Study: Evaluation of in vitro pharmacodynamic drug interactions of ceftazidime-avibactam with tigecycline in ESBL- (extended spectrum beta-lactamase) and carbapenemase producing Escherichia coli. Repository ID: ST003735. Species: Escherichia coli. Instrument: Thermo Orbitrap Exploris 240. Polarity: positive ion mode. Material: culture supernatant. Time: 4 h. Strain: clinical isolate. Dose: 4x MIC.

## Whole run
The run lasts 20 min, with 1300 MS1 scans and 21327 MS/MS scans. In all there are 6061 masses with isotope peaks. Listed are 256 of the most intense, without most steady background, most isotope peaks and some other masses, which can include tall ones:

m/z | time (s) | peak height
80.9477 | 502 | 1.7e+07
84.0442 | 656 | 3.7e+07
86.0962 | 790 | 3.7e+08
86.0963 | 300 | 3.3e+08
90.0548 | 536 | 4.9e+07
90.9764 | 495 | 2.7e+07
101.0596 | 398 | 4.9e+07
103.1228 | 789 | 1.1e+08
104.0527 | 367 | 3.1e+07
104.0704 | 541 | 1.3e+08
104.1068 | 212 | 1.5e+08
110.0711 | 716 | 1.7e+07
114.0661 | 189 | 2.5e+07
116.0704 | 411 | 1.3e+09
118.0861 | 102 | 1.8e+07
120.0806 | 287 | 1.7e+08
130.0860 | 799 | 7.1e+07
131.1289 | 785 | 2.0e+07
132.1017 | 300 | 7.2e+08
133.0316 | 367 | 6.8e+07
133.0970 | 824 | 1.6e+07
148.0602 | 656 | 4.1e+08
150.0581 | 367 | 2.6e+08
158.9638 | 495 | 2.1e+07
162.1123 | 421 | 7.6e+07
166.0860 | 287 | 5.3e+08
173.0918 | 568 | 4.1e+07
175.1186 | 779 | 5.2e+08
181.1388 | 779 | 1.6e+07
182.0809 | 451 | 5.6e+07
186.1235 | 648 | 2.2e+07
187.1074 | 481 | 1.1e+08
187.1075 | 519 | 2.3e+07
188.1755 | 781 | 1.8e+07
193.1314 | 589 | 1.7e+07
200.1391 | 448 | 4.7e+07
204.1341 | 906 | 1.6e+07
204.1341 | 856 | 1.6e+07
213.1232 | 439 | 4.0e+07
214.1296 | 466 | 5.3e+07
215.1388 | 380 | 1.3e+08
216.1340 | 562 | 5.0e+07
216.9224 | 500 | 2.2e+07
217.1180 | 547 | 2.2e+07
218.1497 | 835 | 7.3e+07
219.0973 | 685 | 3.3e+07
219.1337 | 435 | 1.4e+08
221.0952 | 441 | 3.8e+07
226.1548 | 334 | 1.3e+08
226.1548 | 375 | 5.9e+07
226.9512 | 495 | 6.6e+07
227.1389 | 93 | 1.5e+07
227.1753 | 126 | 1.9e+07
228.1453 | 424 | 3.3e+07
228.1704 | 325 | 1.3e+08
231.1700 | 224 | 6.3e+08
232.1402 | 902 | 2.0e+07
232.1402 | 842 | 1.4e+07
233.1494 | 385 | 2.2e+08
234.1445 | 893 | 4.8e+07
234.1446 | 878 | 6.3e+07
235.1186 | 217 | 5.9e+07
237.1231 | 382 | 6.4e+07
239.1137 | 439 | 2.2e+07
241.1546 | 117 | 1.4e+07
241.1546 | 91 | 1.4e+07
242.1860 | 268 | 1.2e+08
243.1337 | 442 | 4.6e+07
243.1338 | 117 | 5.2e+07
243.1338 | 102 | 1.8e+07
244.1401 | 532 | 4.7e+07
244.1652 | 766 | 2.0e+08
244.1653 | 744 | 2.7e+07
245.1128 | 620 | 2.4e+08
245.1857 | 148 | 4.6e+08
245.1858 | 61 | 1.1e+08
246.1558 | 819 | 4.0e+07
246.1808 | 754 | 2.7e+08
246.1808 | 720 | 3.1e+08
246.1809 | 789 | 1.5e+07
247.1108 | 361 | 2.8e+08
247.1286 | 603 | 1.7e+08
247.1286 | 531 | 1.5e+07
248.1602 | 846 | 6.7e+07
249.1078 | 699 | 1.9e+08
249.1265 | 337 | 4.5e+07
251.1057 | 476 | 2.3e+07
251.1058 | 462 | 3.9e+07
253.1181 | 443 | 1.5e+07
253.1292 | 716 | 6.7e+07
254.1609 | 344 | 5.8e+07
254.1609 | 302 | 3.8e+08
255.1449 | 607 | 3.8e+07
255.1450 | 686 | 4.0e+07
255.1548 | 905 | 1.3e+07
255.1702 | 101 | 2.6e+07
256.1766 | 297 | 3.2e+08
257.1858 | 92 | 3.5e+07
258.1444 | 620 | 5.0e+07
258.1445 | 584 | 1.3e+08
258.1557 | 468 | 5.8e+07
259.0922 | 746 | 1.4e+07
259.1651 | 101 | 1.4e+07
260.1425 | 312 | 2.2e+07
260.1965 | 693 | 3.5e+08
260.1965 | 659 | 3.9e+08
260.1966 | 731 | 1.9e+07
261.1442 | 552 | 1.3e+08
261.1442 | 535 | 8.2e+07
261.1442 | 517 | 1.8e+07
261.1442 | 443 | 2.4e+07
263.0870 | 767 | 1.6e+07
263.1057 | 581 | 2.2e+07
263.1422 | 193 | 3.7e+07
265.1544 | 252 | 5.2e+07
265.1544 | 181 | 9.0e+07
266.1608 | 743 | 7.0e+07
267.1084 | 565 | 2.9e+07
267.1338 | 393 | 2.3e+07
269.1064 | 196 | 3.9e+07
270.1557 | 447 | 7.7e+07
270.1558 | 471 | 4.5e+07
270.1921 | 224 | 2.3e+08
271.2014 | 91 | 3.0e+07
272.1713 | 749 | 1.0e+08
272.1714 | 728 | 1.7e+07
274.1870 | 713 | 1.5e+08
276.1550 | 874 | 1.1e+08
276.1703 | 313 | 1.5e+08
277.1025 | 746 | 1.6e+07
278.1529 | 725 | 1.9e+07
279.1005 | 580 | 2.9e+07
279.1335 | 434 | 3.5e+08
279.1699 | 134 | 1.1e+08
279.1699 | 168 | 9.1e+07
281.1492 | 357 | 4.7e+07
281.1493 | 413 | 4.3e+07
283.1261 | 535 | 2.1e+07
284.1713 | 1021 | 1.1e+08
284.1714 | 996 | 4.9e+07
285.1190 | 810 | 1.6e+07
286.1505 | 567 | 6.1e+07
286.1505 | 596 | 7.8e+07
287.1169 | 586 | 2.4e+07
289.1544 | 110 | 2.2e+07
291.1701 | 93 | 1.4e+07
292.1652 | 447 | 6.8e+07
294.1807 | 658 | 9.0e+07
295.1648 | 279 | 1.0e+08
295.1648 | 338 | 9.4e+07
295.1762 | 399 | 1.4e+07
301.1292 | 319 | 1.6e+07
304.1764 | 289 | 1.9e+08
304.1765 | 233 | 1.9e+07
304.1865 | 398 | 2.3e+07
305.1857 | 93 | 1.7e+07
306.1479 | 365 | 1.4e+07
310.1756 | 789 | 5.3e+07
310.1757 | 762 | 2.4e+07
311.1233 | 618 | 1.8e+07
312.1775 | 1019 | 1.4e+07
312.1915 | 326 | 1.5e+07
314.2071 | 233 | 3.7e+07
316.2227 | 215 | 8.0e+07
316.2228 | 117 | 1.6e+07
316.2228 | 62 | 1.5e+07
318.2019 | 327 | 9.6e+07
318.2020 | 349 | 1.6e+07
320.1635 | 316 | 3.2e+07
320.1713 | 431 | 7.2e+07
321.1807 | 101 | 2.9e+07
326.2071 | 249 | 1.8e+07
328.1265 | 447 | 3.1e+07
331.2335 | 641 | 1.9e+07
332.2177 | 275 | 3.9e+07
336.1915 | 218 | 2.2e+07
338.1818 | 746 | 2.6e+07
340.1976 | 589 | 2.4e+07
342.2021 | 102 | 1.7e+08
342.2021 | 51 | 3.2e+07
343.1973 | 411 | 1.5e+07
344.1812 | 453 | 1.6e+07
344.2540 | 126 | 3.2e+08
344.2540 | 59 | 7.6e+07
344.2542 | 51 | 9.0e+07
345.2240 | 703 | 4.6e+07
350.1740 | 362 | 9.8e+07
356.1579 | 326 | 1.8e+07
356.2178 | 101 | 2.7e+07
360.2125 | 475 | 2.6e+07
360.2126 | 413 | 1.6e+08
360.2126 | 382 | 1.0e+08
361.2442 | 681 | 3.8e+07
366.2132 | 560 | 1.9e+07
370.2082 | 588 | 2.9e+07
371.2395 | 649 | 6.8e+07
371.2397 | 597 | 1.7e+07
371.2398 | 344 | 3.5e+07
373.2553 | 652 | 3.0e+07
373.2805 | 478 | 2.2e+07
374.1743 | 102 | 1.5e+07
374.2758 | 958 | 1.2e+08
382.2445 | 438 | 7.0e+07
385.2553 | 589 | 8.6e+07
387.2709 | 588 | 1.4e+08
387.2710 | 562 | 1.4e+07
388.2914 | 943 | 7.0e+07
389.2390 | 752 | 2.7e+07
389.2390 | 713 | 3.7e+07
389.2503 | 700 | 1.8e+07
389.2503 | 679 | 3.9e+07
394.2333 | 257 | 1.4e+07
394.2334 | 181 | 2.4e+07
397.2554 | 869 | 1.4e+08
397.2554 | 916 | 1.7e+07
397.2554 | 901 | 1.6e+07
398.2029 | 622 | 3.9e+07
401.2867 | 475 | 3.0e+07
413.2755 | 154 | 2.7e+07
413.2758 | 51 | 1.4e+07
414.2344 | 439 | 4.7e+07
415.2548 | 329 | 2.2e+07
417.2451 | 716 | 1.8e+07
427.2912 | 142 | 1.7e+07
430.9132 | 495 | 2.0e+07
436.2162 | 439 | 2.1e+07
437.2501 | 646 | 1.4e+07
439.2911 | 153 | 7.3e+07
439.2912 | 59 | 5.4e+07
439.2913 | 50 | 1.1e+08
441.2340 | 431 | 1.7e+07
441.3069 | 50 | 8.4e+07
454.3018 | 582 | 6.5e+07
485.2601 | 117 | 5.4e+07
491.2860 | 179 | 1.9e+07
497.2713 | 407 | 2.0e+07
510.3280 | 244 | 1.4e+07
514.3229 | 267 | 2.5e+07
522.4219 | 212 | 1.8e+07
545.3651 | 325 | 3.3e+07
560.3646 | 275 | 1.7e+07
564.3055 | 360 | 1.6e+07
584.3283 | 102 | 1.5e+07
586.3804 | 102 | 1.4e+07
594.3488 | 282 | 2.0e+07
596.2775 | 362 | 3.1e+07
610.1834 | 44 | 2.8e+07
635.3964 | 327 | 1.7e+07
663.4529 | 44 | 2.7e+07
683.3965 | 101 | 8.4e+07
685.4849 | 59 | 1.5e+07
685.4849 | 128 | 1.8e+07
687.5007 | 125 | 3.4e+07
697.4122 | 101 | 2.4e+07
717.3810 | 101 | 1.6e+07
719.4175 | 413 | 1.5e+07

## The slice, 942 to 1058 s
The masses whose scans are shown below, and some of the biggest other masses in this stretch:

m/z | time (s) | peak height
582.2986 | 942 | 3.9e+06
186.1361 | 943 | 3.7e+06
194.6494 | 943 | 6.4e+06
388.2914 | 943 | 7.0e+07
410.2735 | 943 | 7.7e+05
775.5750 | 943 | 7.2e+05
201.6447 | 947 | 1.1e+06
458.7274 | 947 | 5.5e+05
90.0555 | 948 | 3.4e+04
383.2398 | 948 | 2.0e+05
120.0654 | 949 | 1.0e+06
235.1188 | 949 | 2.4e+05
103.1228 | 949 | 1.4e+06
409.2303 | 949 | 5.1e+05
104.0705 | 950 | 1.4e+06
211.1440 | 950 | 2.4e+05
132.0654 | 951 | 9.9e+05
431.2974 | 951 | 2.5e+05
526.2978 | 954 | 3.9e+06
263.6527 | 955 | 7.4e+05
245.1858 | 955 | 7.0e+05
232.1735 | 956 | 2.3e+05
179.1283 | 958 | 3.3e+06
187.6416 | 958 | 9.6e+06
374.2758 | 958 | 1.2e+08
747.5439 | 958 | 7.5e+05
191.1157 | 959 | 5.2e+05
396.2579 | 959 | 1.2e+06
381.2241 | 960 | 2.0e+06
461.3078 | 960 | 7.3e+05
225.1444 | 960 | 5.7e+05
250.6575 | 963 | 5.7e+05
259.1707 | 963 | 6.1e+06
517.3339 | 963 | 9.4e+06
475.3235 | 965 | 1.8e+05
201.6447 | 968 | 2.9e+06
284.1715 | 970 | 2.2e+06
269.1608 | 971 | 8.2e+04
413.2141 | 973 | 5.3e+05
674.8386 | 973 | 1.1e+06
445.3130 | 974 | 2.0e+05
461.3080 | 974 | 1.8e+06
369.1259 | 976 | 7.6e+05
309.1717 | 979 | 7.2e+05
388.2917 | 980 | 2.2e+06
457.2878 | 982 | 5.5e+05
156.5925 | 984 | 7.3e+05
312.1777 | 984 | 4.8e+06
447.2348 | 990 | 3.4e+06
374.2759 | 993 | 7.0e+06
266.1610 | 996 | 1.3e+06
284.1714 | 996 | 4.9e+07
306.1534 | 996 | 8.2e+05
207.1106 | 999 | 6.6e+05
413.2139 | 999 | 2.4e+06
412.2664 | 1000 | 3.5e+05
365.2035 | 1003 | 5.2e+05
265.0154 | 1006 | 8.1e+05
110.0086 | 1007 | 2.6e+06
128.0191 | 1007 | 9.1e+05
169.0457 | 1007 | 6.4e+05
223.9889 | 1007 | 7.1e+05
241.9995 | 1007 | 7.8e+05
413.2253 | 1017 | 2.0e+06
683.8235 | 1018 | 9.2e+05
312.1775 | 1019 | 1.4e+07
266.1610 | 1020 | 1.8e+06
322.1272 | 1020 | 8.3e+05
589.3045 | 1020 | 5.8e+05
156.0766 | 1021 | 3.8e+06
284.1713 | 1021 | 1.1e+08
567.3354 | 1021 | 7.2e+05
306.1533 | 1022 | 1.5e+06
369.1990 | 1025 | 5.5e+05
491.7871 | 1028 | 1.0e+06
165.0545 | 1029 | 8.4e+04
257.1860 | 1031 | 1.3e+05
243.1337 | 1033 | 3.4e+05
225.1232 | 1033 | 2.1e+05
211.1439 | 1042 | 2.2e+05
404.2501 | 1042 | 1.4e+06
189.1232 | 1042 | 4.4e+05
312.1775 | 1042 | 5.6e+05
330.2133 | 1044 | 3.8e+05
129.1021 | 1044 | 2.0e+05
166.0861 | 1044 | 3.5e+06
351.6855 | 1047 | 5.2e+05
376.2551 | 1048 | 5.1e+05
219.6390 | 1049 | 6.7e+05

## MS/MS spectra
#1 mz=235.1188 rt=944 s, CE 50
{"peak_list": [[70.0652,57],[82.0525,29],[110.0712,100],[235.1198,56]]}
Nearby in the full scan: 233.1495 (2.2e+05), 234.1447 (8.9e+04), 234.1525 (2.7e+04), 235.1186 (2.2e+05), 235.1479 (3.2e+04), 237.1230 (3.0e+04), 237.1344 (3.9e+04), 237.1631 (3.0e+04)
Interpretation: Peaks explained: 110.0712 C5H8N3+, 70.0652 C4H8N+. [M+H]+ of C11H14N4O2, probably Cyclo(his-pro), O=C1C(Cc2cnc[nH]2)N=C(O)C2CCCN12. Confidence 0.85.
Possible structures for C11H14N4O2 [M+H]+ (probability):
  85% Cyclo(his-pro), O=C1C(Cc2cnc[nH]2)N=C(O)C2CCCN12
  15% none of these

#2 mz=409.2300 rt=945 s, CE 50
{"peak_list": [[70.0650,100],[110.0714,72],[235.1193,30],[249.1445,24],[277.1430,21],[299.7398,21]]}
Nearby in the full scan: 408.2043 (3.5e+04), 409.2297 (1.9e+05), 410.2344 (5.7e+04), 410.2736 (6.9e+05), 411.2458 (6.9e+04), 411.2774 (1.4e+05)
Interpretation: Tentatively NC(N)=NCCCC(N)C(=O)NC(Cc1cnc[nH]1)C(=O)N1CCCC1C(=O)O or a related isomer (C17H28N8O4, [M+H]+). A better scan would help confirm this. Confidence 0.50.
Possible structures for C17H28N8O4 [M+H]+ (probability):
  11% NC(N)=NCCCC(N)C(=O)NC(Cc1cnc[nH]1)C(=O)N1CCCC1C(=O)O
  4% NC(N)=NCCCC(NC(=O)C(N)Cc1cnc[nH]1)C(=O)N1CCCC1C(=O)O
  85% none of these

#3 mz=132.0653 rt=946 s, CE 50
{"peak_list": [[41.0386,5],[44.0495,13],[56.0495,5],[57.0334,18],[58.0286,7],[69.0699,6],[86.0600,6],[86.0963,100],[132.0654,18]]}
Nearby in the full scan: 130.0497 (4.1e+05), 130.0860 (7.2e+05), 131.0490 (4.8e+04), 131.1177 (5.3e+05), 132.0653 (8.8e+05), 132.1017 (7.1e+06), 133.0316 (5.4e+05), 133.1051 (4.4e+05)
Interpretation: Fragment formulas: 57.0334 C3H5O+, 44.0495 C2H6N+. The ion is C5H10NO3+. Some main peaks are unassigned, so the spectrum may be mixed. The spectrum may be mixed.

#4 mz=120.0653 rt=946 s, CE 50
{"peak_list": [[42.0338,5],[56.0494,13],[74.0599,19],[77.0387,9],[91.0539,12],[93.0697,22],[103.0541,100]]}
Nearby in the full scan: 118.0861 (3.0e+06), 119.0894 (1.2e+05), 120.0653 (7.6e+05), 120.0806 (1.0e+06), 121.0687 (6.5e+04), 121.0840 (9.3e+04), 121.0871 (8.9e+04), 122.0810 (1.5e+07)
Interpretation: The ion is C4H10NO3+. The spectrum may be mixed.

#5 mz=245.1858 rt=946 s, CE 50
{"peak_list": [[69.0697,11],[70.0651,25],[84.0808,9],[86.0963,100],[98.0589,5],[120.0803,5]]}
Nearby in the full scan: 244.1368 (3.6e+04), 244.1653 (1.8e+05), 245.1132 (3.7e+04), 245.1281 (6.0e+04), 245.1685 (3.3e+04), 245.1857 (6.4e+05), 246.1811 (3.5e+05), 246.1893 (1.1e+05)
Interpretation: Fragments: 86.0963 C5H12N+, 70.0651 C4H8N+. Tentatively H-Leu-Ile-OH, CCC(C)C(NC(=O)C(N)CC(C)C)C(=O)O or a related isomer (C12H24N2O3, [M+H]+). Confidence 0.57. Likely class: Carboxylic acids and derivatives.

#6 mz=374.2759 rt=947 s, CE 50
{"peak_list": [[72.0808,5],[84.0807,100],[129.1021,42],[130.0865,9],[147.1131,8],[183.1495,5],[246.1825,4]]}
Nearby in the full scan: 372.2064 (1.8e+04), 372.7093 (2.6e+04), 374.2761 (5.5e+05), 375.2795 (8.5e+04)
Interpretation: Assigned ions: 130.0865 C6H12NO2+, 129.1021 C6H13N2O+, 84.0807 C5H10N+. Tentatively lysylvalyllysine, CC(C)C(NC(=O)C(N)CCCCN)C(=O)NC(CCCCN)C(=O)O or a related isomer (C17H35N5O4, [M+H]+). Confidence 0.52.

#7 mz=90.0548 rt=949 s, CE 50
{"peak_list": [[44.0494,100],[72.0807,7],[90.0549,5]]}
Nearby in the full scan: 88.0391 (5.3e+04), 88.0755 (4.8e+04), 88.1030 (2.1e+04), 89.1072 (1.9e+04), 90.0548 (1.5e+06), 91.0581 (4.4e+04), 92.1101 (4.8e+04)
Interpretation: Losses from the precursor: CH2O2 to 44.0494. C3H8NO2+; most likely C3H7NO2 as [M+H]+. No structure assigned. Confidence 0.76.

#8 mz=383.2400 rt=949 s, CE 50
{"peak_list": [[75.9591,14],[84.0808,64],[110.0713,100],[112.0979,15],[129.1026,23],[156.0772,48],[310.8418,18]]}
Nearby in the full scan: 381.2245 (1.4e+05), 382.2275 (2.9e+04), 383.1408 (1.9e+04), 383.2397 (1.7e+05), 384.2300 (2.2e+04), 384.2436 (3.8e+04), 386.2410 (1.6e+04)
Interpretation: Assigned product ions: 156.0772 C6H10N3O2+, 129.1026 C6H13N2O+, 110.0713 C5H8N3+, 84.0808 C5H10N+. Tentatively CC(C)C(NC(=O)C(N)CCCCN)C(=O)NC(Cc1cnc[nH]1)C(=O)O or a related isomer (C17H30N6O4, [M+H]+). Confidence 0.60.

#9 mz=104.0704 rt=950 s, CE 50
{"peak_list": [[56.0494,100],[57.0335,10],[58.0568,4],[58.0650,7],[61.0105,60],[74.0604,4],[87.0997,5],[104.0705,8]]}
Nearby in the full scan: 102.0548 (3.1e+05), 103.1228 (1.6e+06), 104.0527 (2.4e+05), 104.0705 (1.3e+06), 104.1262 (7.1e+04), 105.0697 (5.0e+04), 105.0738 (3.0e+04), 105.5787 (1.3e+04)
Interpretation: Peaks explained: 57.0335 C3H5O+, 56.0494 C3H6N+. C4H10NO2+; most likely C4H9NO2 as [M+H]+. No structure assigned. Confidence 0.86.
Possible structures for C4H9NO2 [M+H]+ (probability):
  11% (3-aminooxetan-3-yl)methanol, NC1(CO)COC1
  89% none of these

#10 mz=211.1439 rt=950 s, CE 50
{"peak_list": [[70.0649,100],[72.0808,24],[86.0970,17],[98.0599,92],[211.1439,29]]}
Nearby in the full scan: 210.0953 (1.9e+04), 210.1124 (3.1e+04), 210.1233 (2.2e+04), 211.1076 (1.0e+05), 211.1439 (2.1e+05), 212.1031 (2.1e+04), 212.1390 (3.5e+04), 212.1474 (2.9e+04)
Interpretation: Fragment formulas: 98.0599 C5H8NO+, 70.0649 C4H8N+. C11H19N2O2+; most likely C11H18N2O2 as [M+H]+. No structure assigned. Confidence 0.86.
Possible structures for C11H18N2O2 [M+H]+ (probability):
  14% Cyclo(proline-leucine), CC(C)CC1NC(=O)C2CCCN2C1=O
  86% none of these

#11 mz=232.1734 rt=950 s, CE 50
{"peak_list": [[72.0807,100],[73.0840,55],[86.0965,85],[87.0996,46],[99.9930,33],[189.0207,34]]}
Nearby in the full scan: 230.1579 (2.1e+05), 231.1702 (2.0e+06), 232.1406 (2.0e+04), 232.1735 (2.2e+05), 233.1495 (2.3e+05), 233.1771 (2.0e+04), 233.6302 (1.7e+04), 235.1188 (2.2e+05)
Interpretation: Tentatively ValylIsoleucine, CCC(C)C(NC(=O)C(N)C(C)C)C(=O)O or a related isomer (C11H22N2O3, [M+H]+). What was isolated is the M+1 isotope of that ion. Confidence 0.51.

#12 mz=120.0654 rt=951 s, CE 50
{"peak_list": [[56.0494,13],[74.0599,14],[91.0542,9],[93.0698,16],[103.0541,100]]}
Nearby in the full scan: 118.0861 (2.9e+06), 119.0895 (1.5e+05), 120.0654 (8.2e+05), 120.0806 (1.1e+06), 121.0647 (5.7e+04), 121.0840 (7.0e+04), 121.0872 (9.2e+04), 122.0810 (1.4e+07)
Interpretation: Assigned ions: 74.0599 C3H8NO+, 56.0494 C3H6N+. The ion is C4H10NO3+. The spectrum may be mixed.

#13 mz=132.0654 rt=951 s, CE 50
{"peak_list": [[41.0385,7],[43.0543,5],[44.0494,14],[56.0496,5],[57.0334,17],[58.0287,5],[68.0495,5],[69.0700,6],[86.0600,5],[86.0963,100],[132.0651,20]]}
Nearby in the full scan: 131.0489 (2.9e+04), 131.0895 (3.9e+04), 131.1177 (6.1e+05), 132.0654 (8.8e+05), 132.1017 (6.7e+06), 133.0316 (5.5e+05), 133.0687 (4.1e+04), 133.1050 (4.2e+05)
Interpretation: Fragment formulas: 57.0334 C3H5O+, 44.0494 C2H6N+, 43.0543 C3H7+, 41.0385 C3H5+. The ion is C5H10NO3+. Some main peaks are unassigned, so the spectrum may be mixed. The spectrum may be mixed.

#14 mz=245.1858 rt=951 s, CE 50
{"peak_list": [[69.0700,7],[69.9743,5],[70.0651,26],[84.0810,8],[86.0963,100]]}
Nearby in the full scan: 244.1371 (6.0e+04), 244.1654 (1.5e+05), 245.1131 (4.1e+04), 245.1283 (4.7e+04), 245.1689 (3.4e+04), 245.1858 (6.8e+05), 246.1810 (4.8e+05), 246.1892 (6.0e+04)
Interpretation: Assigned ions: 86.0963 C5H12N+, 70.0651 C4H8N+. Tentatively H-Leu-Ile-OH, CCC(C)C(NC(=O)C(N)CC(C)C)C(=O)O or a related isomer (C12H24N2O3, [M+H]+). Confidence 0.57.

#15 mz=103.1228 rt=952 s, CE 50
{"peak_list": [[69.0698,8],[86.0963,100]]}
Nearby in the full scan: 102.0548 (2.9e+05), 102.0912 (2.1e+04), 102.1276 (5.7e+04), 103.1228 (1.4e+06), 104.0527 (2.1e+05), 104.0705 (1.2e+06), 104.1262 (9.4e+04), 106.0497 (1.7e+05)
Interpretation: Losses from the precursor: NH3 to 86.0963. [M+H]+ of C5H14N2, probably Cadaverine, NCCCCCN. Confidence 0.75.
Possible structures for C5H14N2 [M+H]+ (probability):
  75% Cadaverine, NCCCCCN
  25% none of these

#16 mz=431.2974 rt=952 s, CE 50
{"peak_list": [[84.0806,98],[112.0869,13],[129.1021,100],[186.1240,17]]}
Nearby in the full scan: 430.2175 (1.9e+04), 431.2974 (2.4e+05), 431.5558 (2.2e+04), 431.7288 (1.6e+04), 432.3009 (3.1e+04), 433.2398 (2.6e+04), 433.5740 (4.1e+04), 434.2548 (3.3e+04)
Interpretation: Fragments: 186.1240 C8H16N3O2+, 129.1021 C6H13N2O+, 112.0869 C5H10N3+, 84.0806 C5H10N+. C19H39N6O5+; most likely C19H38N6O5 as [M+H]+. No structure assigned. Confidence 0.96.

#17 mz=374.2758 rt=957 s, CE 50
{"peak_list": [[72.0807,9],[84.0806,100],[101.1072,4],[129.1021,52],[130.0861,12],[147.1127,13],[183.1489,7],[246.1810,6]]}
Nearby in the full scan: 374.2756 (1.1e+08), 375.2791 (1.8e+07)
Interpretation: Peaks explained: 129.1021 C6H13N2O+, 84.0806 C5H10N+. The ion is C17H36N5O4+. Confidence 1.00.

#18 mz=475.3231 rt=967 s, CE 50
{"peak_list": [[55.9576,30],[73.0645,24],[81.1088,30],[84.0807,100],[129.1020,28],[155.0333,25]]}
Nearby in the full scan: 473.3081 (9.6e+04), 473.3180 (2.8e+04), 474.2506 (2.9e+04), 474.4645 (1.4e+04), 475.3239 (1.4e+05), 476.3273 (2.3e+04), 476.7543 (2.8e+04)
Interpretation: By mass alone: 129.1020 C6H13N2O+, 84.0807 C5H10N+, 73.0645 C4H9O+. No formula scored well. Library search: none.

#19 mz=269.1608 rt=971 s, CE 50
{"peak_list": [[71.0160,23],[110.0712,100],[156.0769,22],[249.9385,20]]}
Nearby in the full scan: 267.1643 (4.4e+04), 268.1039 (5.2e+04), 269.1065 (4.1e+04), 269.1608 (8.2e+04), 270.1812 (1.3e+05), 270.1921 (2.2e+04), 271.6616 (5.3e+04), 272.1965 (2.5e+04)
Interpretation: Fragments: 156.0769 C6H10N3O2+, 110.0712 C5H8N3+. Tentatively Histidinyl-Isoleucine, CCC(C)C(NC(=O)C(N)Cc1c[nH]cn1)C(=O)O or a related isomer (C12H20N4O3, [M+H]+). Confidence 0.51.

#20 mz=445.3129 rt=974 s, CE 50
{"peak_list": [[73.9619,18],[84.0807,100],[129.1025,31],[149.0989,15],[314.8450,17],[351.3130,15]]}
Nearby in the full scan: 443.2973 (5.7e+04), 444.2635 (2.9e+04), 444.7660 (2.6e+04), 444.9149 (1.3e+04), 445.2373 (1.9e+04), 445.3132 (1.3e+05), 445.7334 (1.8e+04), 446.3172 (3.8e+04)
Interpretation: By mass alone: 129.1025 C6H13N2O+, 84.0807 C5H10N+. No formula scored well. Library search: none.

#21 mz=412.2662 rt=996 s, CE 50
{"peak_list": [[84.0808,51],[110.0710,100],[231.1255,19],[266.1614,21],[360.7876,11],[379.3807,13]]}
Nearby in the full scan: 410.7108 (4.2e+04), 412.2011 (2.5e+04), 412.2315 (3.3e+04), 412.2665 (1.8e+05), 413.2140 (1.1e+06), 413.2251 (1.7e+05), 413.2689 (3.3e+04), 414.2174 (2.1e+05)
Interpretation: Fragment formulas: 266.1614 C12H20N5O2+, 110.0710 C5H8N3+, 84.0808 C5H10N+. Tentative composition C18H34N7O4+. Confidence 0.54.
Possible structures for C18H33N7O4 [M+H]+ (probability):
  18% histidyllysyllysine, NCCCCC(NC(=O)C(CCCCN)NC(=O)C(N)Cc1cnc[nH]1)C(=O)O
  15% NCCCCC(N)C(=O)NC(Cc1cnc[nH]1)C(=O)NC(CCCCN)C(=O)O
  67% none of these

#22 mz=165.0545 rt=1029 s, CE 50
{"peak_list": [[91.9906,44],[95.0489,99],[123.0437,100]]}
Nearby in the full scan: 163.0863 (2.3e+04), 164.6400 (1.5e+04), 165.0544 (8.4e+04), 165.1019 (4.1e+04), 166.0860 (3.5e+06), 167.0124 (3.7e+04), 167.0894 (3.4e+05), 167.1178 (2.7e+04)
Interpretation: Losses from the precursor: C2H2O to 123.0437. Assigned product ions: 123.0437 C7H7O2+, 95.0489 C6H7O+. The ion is C9H9O3+. Confidence 0.99.

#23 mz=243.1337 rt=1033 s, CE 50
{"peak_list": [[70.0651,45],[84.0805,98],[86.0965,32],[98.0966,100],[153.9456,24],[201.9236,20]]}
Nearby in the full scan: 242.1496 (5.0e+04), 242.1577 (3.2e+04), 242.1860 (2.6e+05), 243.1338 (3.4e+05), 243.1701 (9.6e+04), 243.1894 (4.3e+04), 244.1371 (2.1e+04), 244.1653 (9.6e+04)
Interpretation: Assigned product ions: 98.0966 C6H12N+, 84.0805 C5H10N+, 70.0651 C4H8N+. The ion is C11H19N2O4+. Confidence 0.98.

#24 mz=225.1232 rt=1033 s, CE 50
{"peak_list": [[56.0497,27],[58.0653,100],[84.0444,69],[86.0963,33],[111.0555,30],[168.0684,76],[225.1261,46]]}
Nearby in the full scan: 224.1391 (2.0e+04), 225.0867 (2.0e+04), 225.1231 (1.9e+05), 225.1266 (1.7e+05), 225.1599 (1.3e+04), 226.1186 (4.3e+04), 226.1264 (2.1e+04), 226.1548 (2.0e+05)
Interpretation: The ion is C11H17N2O3+. Confidence 0.99.

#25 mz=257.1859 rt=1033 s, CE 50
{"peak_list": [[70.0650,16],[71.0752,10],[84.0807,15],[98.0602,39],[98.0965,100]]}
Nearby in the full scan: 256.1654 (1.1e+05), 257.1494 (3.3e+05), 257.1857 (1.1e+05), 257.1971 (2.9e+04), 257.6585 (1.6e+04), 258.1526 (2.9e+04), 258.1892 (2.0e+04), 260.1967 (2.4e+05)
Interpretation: Peaks explained: 98.0965 C6H12N+, 98.0602 C5H8NO+, 84.0807 C5H10N+, 70.0650 C4H8N+. The ion is C13H25N2O3+. Confidence 0.97.

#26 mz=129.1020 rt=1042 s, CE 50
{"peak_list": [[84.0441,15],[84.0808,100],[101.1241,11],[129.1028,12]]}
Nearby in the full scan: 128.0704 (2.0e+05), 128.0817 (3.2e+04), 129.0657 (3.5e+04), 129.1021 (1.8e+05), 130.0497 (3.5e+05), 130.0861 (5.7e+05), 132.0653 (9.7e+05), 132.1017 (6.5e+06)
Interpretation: Fragments: 84.0808 C5H10N+, 84.0441 C4H6NO+. The ion is C6H13N2O+. May be an in-source fragment. Confidence 1.00.

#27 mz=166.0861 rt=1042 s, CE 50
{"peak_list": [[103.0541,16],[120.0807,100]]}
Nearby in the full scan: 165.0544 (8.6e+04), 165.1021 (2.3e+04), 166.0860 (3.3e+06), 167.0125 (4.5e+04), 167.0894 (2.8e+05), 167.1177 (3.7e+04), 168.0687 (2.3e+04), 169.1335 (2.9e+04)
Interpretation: The precursor loses CH2O2 (formic acid (or H2O + CO)) to 120.0807. Diagnostic: 120.0807 phenylalanine immonium. C9H11NO2, seen as [M+H]+. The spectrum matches Phenylalanine, O=C(O)C(N)Cc1ccccc1 (MSI level 2).

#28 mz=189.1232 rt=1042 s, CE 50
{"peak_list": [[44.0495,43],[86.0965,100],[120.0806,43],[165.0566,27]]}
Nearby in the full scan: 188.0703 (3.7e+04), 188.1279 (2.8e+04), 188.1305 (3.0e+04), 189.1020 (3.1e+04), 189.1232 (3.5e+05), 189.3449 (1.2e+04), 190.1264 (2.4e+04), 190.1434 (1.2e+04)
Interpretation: C8H17N2O3+; most likely C8H16N2O3 as [M+H]+. No structure assigned. Confidence 0.98. Likely class: Carboxylic acids and derivatives.

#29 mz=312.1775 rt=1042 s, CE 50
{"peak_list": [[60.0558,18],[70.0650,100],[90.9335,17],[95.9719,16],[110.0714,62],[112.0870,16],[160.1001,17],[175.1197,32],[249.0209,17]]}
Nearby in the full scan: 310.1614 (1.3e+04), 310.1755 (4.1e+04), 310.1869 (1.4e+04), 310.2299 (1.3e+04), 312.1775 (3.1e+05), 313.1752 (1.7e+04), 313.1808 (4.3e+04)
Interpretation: Fragments: 175.1197 C6H15N4O2+, 110.0714 C5H8N3+, 70.0650 C4H8N+. C12H22N7O3+; most likely C12H21N7O3 as [M+H]+. No structure assigned. Confidence 0.94. Likely class: Carboxylic acids and derivatives.
Possible structures for C12H21N7O3 [M+H]+ (probability):
  20% histidylarginine, NC(N)=NCCCC(NC(=O)C(N)Cc1cnc[nH]1)C(=O)O
  15% arginylhistidine, N=C(N)NCCCC(N)C(=O)NC(Cc1cnc[nH]1)C(=O)O
  4% NC(N)=NCCCC(N)C(=O)n1cnc(CC(N)C(=O)O)c1
  61% none of these

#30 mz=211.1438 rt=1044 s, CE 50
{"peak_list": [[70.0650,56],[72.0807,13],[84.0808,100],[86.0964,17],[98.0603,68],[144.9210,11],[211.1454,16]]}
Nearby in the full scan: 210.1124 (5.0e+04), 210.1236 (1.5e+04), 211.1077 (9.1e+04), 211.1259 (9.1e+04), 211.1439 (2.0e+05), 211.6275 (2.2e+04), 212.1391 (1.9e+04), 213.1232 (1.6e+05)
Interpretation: Fragments: 98.0603 C5H8NO+, 84.0808 C5H10N+, 70.0650 C4H8N+. C11H19N2O2+; most likely C11H18N2O2 as [M+H]+. No structure assigned. Confidence 0.71. The spectrum may be mixed.

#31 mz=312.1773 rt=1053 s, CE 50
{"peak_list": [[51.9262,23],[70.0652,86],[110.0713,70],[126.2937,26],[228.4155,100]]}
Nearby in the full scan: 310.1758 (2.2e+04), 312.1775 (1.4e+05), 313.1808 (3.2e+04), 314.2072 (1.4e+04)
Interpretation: Assigned ions: 110.0713 C5H8N3+, 70.0652 C4H8N+. Tentative composition C12H22N7O3+. Confidence 0.67.
Possible structures for C12H21N7O3 [M+H]+ (probability):
  7% histidylarginine, NC(N)=NCCCC(NC(=O)C(N)Cc1cnc[nH]1)C(=O)O
  7% arginylhistidine, N=C(N)NCCCC(N)C(=O)NC(Cc1cnc[nH]1)C(=O)O
  6% NC(N)=NCCCC(N)C(=O)n1cnc(CC(N)C(=O)O)c1
  80% none of these

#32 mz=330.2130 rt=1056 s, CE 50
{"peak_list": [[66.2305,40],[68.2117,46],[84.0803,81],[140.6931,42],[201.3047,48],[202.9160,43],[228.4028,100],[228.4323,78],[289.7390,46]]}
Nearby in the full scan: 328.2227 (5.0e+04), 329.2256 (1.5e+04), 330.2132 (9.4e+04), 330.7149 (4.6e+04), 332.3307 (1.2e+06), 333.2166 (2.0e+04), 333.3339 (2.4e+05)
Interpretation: Tentative composition C14H28N5O4+. A better scan would help confirm this. Some main peaks are unassigned, so the spectrum may be mixed.

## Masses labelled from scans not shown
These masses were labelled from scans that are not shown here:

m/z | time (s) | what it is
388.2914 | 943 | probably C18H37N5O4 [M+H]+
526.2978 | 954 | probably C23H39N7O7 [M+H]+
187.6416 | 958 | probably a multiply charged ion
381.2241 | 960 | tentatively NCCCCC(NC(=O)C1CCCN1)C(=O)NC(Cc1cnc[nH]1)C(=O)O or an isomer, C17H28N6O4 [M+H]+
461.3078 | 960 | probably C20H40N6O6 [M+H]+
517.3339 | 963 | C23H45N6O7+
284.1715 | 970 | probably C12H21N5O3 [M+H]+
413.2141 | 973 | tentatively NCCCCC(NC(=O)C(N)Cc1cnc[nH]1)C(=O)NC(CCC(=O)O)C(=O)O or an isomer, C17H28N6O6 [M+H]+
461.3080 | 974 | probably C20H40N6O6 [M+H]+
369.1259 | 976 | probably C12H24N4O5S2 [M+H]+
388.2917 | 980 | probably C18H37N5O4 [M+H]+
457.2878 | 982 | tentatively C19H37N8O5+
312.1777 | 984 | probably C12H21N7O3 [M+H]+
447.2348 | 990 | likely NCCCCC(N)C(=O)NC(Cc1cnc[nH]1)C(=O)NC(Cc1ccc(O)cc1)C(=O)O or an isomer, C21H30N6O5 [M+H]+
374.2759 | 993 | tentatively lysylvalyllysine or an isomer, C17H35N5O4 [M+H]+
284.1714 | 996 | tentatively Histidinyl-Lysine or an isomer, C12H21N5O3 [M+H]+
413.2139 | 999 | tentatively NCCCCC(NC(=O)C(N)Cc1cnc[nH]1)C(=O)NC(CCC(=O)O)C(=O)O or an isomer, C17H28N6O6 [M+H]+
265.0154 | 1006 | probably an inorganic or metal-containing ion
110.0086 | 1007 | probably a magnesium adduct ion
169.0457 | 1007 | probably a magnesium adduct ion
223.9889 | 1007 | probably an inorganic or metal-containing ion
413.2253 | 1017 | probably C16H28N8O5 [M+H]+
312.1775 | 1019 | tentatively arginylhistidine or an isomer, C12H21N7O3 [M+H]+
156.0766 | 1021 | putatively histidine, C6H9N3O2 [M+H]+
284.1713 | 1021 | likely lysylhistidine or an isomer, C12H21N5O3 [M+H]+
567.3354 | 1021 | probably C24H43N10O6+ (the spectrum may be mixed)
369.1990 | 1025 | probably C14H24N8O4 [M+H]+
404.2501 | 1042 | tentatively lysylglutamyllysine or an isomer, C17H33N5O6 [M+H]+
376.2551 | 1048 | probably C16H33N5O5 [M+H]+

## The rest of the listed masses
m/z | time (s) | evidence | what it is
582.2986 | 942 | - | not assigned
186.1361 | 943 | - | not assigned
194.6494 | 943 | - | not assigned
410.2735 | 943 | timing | probably [M+Na]+ of the molecule that gives 388.2914 (C18H37N5O4)
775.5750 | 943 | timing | probably [2M+H]+ of the molecule that gives 388.2914 (C18H37N5O4)
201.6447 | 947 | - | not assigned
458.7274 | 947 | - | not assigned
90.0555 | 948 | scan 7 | probably C3H7NO2 [M+H]+
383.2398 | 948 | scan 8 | tentatively CC(C)C(NC(=O)C(N)CCCCN)C(=O)NC(Cc1cnc[nH]1)C(=O)O or an isomer, C17H30N6O4 [M+H]+
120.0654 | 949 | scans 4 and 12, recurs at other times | probably C4H10NO3+ (the spectrum may be mixed) (perhaps background, or a peak's tail)
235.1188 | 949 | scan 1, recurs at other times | likely Cyclo(his-pro), C11H14N4O2 [M+H]+ (perhaps background, or a peak's tail)
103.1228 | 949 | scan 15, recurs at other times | likely Cadaverine, C5H14N2 [M+H]+ (perhaps background, or a peak's tail)
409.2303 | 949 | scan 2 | tentatively NC(N)=NCCCC(N)C(=O)NC(Cc1cnc[nH]1)C(=O)N1CCCC1C(=O)O or an isomer, C17H28N8O4 [M+H]+
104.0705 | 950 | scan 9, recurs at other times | probably C4H9NO2 [M+H]+ (perhaps background, or a peak's tail)
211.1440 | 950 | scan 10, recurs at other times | probably C11H18N2O2 [M+H]+ (perhaps background, or a peak's tail)
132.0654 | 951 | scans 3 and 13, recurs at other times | probably C5H10NO3+ (the spectrum may be mixed) (perhaps background, or a peak's tail)
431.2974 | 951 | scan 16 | probably C19H38N6O5 [M+H]+
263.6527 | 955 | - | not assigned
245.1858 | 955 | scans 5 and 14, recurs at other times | tentatively H-Leu-Ile-OH or an isomer, C12H24N2O3 [M+H]+ (perhaps background, or a peak's tail)
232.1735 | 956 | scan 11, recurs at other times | perhaps an isotope peak of C11H23N2O3+ (perhaps background, or a peak's tail)
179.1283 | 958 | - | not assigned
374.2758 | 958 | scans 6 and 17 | tentatively lysylvalyllysine or an isomer, C17H35N5O4 [M+H]+
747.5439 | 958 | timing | probably [2M+H]+ of the molecule that gives 374.2758 (tentatively lysylvalyllysine or an isomer)
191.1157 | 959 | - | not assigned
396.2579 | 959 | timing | probably [M+Na]+ of the molecule that gives 374.2758 (tentatively lysylvalyllysine or an isomer)
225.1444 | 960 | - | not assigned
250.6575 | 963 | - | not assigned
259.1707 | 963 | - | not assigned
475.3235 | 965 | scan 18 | not assigned
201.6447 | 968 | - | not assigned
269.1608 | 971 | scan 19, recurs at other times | tentatively Histidinyl-Isoleucine or an isomer, C12H20N4O3 [M+H]+ (perhaps background, or a peak's tail)
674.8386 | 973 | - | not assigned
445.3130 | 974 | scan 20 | not assigned
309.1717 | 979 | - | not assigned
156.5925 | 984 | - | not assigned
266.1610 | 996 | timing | probably [M+H-H2O]+ of the molecule that gives 284.1714 (tentatively Histidinyl-Lysine or an isomer)
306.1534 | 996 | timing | probably [M+Na]+ of the molecule that gives 284.1714 (tentatively Histidinyl-Lysine or an isomer)
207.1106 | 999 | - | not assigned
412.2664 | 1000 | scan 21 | tentatively C18H34N7O4+
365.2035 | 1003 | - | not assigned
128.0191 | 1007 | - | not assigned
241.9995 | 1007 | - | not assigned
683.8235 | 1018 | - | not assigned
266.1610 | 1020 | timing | probably [M+H-H2O]+ of the molecule that gives 284.1713 (likely lysylhistidine or an isomer)
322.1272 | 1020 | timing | probably [M+K]+ of the molecule that gives 284.1713 (likely lysylhistidine or an isomer)
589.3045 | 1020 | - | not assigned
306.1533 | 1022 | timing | probably [M+Na]+ of the molecule that gives 284.1713 (likely lysylhistidine or an isomer)
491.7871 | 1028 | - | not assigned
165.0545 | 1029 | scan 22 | C9H9O3+
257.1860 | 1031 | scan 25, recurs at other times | C13H25N2O3+ (perhaps background, or a peak's tail)
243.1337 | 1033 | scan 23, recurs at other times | C11H19N2O4+ (perhaps background, or a peak's tail)
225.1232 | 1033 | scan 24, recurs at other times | C11H17N2O3+ (perhaps background, or a peak's tail)
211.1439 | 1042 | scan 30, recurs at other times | probably C11H18N2O2 [M+H]+ (the spectrum may be mixed) (perhaps background, or a peak's tail)
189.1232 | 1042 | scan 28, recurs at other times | probably C8H16N2O3 [M+H]+ (perhaps background, or a peak's tail)
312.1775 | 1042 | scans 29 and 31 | probably C12H21N7O3 [M+H]+
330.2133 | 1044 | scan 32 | tentatively C14H28N5O4+ (the spectrum may be mixed)
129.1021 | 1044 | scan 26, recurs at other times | C6H13N2O+ (perhaps background, or a peak's tail)
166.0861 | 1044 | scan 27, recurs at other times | putatively Phenylalanine, C9H11NO2 [M+H]+ (perhaps background, or a peak's tail)
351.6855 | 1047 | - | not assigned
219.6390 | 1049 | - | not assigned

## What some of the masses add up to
- At 943 s, 3 masses probably come from one molecule, C18H37N5O4: 388.2914 [M+H]+, 410.2735 [M+Na]+ and 775.5750 [2M+H]+.
- At 958 s, 3 masses probably come from one molecule, tentatively lysylvalyllysine or an isomer (C17H35N5O4): 374.2758 [M+H]+, 396.2579 [M+Na]+ and 747.5439 [2M+H]+.
- At 996 s, 3 masses probably come from one molecule, tentatively Histidinyl-Lysine or an isomer (C12H21N5O3): 284.1714 [M+H]+, 306.1534 [M+Na]+ and 266.1610 [M+H-H2O]+.
- At 1021 s, 4 masses probably come from one molecule, likely lysylhistidine or an isomer (C12H21N5O3): 284.1713 [M+H]+, 306.1533 [M+Na]+, 322.1272 [M+K]+ and 266.1610 [M+H-H2O]+.